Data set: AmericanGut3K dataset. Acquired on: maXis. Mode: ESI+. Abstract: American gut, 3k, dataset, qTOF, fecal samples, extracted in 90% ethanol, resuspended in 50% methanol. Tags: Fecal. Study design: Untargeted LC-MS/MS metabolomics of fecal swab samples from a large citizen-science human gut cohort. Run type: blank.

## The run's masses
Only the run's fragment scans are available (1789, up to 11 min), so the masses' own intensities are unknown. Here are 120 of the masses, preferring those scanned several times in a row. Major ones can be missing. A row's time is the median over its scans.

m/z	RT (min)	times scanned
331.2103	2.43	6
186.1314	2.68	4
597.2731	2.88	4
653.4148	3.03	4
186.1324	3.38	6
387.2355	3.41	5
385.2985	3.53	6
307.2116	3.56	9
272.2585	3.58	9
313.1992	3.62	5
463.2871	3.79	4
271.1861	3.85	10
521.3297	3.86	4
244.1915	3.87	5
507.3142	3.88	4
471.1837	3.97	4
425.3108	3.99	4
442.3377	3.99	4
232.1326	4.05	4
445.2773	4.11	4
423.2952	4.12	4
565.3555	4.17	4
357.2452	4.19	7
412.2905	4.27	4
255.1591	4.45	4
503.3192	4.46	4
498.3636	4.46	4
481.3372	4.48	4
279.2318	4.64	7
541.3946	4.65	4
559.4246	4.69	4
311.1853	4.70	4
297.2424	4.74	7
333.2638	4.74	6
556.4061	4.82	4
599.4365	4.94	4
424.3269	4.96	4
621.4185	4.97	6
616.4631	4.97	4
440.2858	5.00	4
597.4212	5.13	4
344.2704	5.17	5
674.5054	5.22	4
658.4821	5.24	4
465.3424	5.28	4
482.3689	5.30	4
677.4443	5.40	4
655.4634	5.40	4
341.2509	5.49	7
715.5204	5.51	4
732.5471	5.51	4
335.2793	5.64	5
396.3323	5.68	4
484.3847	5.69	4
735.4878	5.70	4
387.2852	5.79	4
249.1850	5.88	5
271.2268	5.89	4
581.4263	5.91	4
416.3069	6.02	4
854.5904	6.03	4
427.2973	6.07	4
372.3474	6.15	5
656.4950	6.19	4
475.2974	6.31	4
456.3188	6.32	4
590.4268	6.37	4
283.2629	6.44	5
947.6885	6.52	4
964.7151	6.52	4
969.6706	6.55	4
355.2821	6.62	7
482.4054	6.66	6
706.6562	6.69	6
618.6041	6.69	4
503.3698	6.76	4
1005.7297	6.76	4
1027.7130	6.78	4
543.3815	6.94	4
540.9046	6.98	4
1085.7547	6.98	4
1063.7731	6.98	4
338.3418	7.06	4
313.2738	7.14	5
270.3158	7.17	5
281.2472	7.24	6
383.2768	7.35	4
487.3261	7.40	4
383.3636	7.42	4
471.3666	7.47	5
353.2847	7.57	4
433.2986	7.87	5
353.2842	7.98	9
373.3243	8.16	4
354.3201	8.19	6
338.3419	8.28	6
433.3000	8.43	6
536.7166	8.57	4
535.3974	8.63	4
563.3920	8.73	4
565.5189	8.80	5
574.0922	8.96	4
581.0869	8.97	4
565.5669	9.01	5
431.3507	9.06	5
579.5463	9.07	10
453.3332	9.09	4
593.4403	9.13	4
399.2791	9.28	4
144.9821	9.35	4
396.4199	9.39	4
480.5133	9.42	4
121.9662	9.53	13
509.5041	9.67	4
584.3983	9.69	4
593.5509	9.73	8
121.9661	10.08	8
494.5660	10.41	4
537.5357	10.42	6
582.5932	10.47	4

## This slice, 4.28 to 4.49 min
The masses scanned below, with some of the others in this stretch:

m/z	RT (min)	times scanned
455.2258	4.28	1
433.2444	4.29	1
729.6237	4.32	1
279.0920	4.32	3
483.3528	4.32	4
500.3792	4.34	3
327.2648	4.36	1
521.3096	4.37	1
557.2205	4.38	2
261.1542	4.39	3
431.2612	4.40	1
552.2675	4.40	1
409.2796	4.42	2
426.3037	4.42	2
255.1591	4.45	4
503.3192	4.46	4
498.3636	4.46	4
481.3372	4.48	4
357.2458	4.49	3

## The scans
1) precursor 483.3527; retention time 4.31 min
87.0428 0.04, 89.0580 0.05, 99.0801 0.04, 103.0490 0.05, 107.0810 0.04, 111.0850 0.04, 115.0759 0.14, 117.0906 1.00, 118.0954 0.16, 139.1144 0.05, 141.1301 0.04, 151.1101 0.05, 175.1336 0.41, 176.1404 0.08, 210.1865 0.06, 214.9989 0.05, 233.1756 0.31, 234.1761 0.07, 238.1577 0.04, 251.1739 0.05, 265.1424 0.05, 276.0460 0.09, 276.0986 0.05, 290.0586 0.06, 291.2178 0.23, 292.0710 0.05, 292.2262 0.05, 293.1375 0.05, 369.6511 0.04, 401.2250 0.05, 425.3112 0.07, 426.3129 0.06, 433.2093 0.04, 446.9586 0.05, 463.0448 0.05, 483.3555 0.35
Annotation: Likely PPG (8), CC(O)COC(C)COC(C)COC(C)COC(C)COC(C)COC(C)COC(C)CO (C24H50O9, [M+H]+). Class: Organooxygen compounds.
Peak assignments:
  483.3555 C24H51O9+ precursor
  425.3112 C21H45O8+ (loss of C3H6O)
  291.2178 C15H31O5+
  265.1424 C15H21O4+
  233.1756 C12H25O4+
  175.1336 C9H19O3+
  117.0906 C6H13O2+
  115.0759 C6H11O2+
  99.0801 C6H11O+
  87.0428 C4H7O2+
Chance of each structure for C24H50O9 [M+H]+:
  PPG (8), CC(O)COC(C)COC(C)COC(C)COC(C)COC(C)COC(C)COC(C)CO: 83%
  CC(O)COC(C)COC(C)COC(C)COCC(C)OCC(C)OCC(C)OCC(C)O: 4%
  none of these: 13%

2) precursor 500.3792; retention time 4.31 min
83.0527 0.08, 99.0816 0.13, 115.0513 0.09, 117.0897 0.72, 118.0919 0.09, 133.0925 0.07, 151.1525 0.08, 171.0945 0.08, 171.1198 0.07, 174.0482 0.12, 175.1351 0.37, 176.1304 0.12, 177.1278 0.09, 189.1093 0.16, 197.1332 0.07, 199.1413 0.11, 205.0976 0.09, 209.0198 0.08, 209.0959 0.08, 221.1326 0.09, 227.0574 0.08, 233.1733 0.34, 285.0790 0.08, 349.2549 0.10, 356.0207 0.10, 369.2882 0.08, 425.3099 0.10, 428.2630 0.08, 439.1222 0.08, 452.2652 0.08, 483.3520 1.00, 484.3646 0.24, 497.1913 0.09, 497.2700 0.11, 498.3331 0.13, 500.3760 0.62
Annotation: Appears at about the same time as scan 1, and the two masses fit one molecule, C24H50O9, as [M+H]+ there and [M+NH4]+ here. That would make the ion C24H54NO9+.

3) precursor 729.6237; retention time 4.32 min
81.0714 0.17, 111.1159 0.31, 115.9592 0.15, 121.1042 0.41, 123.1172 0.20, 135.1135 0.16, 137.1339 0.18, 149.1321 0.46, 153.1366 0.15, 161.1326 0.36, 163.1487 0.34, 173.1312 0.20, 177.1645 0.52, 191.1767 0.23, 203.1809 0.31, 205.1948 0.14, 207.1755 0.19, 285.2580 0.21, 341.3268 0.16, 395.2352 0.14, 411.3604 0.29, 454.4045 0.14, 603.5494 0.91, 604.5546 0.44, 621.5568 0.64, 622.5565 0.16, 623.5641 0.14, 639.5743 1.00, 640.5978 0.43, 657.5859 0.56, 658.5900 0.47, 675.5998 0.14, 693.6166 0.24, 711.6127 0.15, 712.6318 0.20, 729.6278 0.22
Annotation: Precursor loses H2O to 711.6127. Small ions: 163.1487 C12H19+, 161.1326 C12H17+, 149.1321 C11H17+, 123.1172 C9H15+, 111.1159 C8H15+. No confident formula. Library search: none.

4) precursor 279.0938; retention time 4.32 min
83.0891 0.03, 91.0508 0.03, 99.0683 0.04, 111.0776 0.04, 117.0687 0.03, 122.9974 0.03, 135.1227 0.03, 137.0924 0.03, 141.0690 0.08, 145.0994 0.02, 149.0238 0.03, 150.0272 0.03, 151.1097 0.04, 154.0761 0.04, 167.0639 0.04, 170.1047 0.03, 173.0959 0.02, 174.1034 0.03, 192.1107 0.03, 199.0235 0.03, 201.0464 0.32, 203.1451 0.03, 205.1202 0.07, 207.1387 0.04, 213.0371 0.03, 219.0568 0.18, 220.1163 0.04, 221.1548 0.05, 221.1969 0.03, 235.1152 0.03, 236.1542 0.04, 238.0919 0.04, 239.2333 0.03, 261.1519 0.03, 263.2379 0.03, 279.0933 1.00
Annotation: Tentatively Triphenylphosphine oxide, O=P(c1ccccc1)(c1ccccc1)c1ccccc1 (C18H15OP, [M+H]+).

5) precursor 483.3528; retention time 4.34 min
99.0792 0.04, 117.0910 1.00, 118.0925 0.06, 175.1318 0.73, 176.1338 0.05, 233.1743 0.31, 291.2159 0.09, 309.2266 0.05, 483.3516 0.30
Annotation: Tentatively PPG (8), CC(O)COC(C)COC(C)COC(C)COC(C)COC(C)COC(C)COC(C)CO (C24H50O9, [M+H]+). Class: Organooxygen compounds.
Peak assignments:
  483.3516 C24H51O9+ precursor
  309.2266 C15H33O6+
  291.2159 C15H31O5+
  233.1743 C12H25O4+
  175.1318 C9H19O3+
  117.0910 C6H13O2+
  99.0792 C6H11O+
Chance of each structure for C24H50O9 [M+H]+:
  PPG (8), CC(O)COC(C)COC(C)COC(C)COC(C)COC(C)COC(C)COC(C)CO: 61%
  CC(O)COC(C)COC(C)COC(C)COCC(C)OCC(C)OCC(C)OCC(C)O: 6%
  OCCCOCCCOCCCOCCCOCCCOCCCOCCCOCCCO: 6%
  none of these: 27%

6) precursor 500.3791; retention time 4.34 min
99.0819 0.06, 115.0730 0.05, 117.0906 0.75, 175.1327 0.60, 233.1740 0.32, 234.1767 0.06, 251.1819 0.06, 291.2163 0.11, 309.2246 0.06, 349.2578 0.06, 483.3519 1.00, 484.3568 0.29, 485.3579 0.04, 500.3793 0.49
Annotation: Comes out with scan 1, and together they fit one molecule, C24H50O9, as [M+H]+ there and [M+NH4]+ here. PPG (8), CC(O)COC(C)COC(C)COC(C)COC(C)COC(C)COC(C)COC(C)CO or a close isomer (C24H50O9, [M+NH4]+). Class: Organooxygen compounds.
Peak assignments:
  500.3793 C24H54NO9+ precursor
  483.3519 C24H51O9+ (loss of NH3)
  309.2246 C15H33O6+
  233.1740 C12H25O4+
  175.1327 C9H19O3+
  117.0906 C6H13O2+
Chance of each structure for C24H50O9 [M+NH4]+:
  PPG (8), CC(O)COC(C)COC(C)COC(C)COC(C)COC(C)COC(C)COC(C)CO: 45%
  CC(O)COC(C)COC(C)COC(C)COCC(C)OCC(C)OCC(C)OCC(C)O: 8%
  OCCCOCCCOCCCOCCCOCCCOCCCOCCCOCCCO: 4%
  none of these: 43%

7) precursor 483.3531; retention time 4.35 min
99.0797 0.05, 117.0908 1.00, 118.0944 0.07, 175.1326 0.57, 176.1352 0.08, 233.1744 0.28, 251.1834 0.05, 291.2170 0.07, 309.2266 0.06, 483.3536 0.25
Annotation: Tentatively PPG (8), CC(O)COC(C)COC(C)COC(C)COC(C)COC(C)COC(C)COC(C)CO (C24H50O9, [M+H]+). Class: Organooxygen compounds.
Peak assignments:
  483.3536 C24H51O9+ precursor
  309.2266 C15H33O6+
  291.2170 C15H31O5+
  251.1834 C12H27O5+
  233.1744 C12H25O4+
  175.1326 C9H19O3+
  117.0908 C6H13O2+
  99.0797 C6H11O+
Chance of each structure for C24H50O9 [M+H]+:
  PPG (8), CC(O)COC(C)COC(C)COC(C)COC(C)COC(C)COC(C)COC(C)CO: 61%
  CC(O)COC(C)COC(C)COC(C)COCC(C)OCC(C)OCC(C)OCC(C)O: 6%
  OCCCOCCCOCCCOCCCOCCCOCCCOCCCOCCCO: 6%
  none of these: 27%

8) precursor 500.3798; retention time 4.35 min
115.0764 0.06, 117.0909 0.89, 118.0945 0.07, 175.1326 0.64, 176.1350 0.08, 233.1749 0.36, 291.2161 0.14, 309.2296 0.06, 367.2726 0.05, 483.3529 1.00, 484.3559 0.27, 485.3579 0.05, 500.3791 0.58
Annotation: Comes out with scan 1, and the two masses fit one molecule, C24H50O9, as [M+H]+ there and [M+NH4]+ here. PPG (8), CC(O)COC(C)COC(C)COC(C)COC(C)COC(C)COC(C)COC(C)CO or a close isomer (C24H50O9, [M+NH4]+). Class: Organooxygen compounds.
Peak assignments:
  500.3791 C24H54NO9+ precursor
  483.3529 C24H51O9+ (loss of NH3)
  233.1749 C12H25O4+
  175.1326 C9H19O3+
  117.0909 C6H13O2+
Chance of each structure for C24H50O9 [M+NH4]+:
  PPG (8), CC(O)COC(C)COC(C)COC(C)COC(C)COC(C)COC(C)COC(C)CO: 46%
  CC(O)COC(C)COC(C)COC(C)COCC(C)OCC(C)OCC(C)OCC(C)O: 8%
  OCCCOCCCOCCCOCCCOCCCOCCCOCCCOCCCO: 4%
  none of these: 42%

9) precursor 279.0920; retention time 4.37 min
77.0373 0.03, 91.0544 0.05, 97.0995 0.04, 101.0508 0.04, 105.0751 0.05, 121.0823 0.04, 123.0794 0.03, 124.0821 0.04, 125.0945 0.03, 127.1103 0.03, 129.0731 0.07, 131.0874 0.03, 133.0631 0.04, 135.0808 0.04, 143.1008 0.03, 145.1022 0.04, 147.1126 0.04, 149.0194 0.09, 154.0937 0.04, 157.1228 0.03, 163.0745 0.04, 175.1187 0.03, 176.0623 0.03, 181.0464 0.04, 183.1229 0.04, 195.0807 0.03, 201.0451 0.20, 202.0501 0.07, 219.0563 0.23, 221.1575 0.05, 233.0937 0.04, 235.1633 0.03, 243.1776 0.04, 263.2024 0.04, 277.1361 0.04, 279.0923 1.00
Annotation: Best ion formula, uncertain: C18H16OP+. This scan alone may not settle the call.

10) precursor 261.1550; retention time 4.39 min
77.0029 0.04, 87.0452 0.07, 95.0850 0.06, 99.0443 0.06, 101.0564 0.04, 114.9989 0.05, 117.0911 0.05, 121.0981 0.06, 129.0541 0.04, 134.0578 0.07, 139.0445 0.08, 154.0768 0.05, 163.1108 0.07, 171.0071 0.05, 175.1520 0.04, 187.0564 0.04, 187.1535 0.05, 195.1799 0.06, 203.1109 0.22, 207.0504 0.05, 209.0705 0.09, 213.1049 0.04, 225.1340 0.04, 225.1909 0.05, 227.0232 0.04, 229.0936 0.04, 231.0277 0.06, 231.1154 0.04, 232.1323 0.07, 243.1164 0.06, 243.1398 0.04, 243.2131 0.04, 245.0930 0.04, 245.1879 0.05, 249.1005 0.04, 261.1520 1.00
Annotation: Precursor loses 2 H2O to 225.1340, C2H2O3 to 187.1535. Small ions: 95.0850 C7H11+. No confident formula. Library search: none.

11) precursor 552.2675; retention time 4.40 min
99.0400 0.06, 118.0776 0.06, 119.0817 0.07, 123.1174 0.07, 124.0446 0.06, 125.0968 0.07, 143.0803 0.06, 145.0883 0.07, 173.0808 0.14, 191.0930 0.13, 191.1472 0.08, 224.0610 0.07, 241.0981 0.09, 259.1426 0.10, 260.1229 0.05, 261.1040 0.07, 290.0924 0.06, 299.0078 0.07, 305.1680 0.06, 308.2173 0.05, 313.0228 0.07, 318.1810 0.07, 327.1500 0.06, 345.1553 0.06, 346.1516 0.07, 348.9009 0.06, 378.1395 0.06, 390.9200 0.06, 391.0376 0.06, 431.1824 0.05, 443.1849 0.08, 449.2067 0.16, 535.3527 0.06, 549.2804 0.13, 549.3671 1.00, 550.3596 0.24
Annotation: Small ions: 125.0968 C8H13O+, 123.1174 C9H15+. No confident formula. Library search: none.

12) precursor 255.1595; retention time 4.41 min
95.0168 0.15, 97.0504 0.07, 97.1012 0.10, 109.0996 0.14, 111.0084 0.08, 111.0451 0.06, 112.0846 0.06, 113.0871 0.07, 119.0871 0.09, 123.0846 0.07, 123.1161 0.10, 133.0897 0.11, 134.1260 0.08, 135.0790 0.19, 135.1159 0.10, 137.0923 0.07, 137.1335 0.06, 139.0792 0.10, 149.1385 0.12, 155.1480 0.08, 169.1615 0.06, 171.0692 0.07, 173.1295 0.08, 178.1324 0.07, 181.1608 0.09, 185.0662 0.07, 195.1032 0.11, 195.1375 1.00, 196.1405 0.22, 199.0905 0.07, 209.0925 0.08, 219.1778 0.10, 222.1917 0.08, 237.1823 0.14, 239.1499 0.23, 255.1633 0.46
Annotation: Best ion formula, uncertain: C14H23O4+.

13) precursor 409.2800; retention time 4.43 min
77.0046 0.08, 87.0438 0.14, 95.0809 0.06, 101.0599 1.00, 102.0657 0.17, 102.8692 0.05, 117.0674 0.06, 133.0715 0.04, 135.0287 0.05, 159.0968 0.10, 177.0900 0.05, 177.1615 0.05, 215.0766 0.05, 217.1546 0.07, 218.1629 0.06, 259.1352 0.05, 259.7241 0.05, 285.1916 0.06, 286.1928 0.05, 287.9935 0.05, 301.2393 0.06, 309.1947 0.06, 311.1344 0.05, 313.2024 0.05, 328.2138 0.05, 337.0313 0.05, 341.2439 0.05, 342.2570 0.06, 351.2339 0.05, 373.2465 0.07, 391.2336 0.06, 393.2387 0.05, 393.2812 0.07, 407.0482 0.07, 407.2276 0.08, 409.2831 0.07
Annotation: Small ions: 101.0599 C5H9O2+, 87.0438 C4H7O2+. No confident formula. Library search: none.

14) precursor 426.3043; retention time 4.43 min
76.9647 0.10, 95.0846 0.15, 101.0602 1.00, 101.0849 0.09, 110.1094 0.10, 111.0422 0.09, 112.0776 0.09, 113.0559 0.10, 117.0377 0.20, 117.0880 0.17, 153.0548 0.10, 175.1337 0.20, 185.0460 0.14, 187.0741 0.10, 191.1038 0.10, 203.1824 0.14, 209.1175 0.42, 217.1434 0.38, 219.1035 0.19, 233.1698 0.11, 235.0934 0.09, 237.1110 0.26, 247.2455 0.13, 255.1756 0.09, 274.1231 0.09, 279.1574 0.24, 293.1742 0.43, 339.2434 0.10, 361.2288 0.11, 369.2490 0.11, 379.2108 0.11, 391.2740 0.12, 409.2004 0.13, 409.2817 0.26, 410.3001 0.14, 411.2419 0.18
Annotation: Small ions: 153.0548 C8H9O3+, 101.0602 C5H9O2+, 95.0846 C7H11+. No confident formula. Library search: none.

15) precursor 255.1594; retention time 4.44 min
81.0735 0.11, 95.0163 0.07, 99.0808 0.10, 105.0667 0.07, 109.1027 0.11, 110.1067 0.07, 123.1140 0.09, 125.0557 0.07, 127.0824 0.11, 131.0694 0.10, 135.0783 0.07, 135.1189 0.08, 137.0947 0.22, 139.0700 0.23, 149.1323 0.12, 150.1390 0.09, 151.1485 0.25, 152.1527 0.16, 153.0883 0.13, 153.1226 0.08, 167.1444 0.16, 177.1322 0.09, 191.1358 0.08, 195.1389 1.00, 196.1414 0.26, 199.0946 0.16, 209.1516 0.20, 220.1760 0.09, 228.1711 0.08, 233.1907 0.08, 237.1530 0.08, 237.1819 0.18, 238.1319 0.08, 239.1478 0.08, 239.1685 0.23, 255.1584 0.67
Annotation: The ion is C14H23O4+. This scan alone may not settle the call.

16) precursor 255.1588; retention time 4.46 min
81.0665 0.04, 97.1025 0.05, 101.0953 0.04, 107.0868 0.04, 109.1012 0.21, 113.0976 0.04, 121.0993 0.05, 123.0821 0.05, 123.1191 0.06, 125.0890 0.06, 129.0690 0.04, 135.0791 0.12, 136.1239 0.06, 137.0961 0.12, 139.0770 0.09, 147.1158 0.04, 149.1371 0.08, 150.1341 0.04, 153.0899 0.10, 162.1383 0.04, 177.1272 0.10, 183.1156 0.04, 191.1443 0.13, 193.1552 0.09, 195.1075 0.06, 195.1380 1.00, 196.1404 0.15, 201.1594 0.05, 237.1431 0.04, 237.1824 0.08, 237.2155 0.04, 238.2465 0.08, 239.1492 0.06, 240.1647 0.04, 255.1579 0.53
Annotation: Likely formula C14H22O4 ([M+H]+, ion C14H23O4+).
Peak assignments:
  255.1579 C14H23O4+ precursor
  195.1380 C12H19O2+ (loss of C2H4O2)
  183.1156 C14H15+
  177.1272 C12H17O+ (loss of C2H6O3)
  153.0899 C9H13O2+
  147.1158 C11H15+
  137.0961 C9H13O+
  129.0690 C10H9+
  109.1012 C8H13+
  101.0953 C6H13O+

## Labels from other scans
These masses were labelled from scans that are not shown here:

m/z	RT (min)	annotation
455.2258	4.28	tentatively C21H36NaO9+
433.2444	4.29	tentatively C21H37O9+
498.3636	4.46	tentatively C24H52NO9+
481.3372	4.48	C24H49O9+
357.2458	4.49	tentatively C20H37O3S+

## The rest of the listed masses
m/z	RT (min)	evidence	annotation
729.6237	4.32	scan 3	unlabelled
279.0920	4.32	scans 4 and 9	tentatively Triphenylphosphine oxide, C18H15OP [M+H]+, usually a lab contaminant
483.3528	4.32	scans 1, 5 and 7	likely PPG (8), C24H50O9 [M+H]+, usually a lab contaminant
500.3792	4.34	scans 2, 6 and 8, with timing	probably [M+NH4]+ of the molecule that gives 483.3528 (likely PPG (8)), usually a lab contaminant
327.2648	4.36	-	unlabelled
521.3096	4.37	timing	probably [M+K]+ of the molecule that gives 483.3528 (likely PPG (8)), usually a lab contaminant
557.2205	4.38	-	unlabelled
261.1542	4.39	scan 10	unlabelled
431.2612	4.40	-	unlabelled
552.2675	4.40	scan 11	unlabelled
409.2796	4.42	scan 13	unlabelled
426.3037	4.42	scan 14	unlabelled
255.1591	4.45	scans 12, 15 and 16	probably C14H22O4 [M+H]+
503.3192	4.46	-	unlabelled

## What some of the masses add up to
- At 4.32 min, 3 masses probably come from one molecule, likely PPG (8) (C24H50O9), usually a lab contaminant: 483.3528 [M+H]+, 500.3792 [M+NH4]+ and 521.3096 [M+K]+.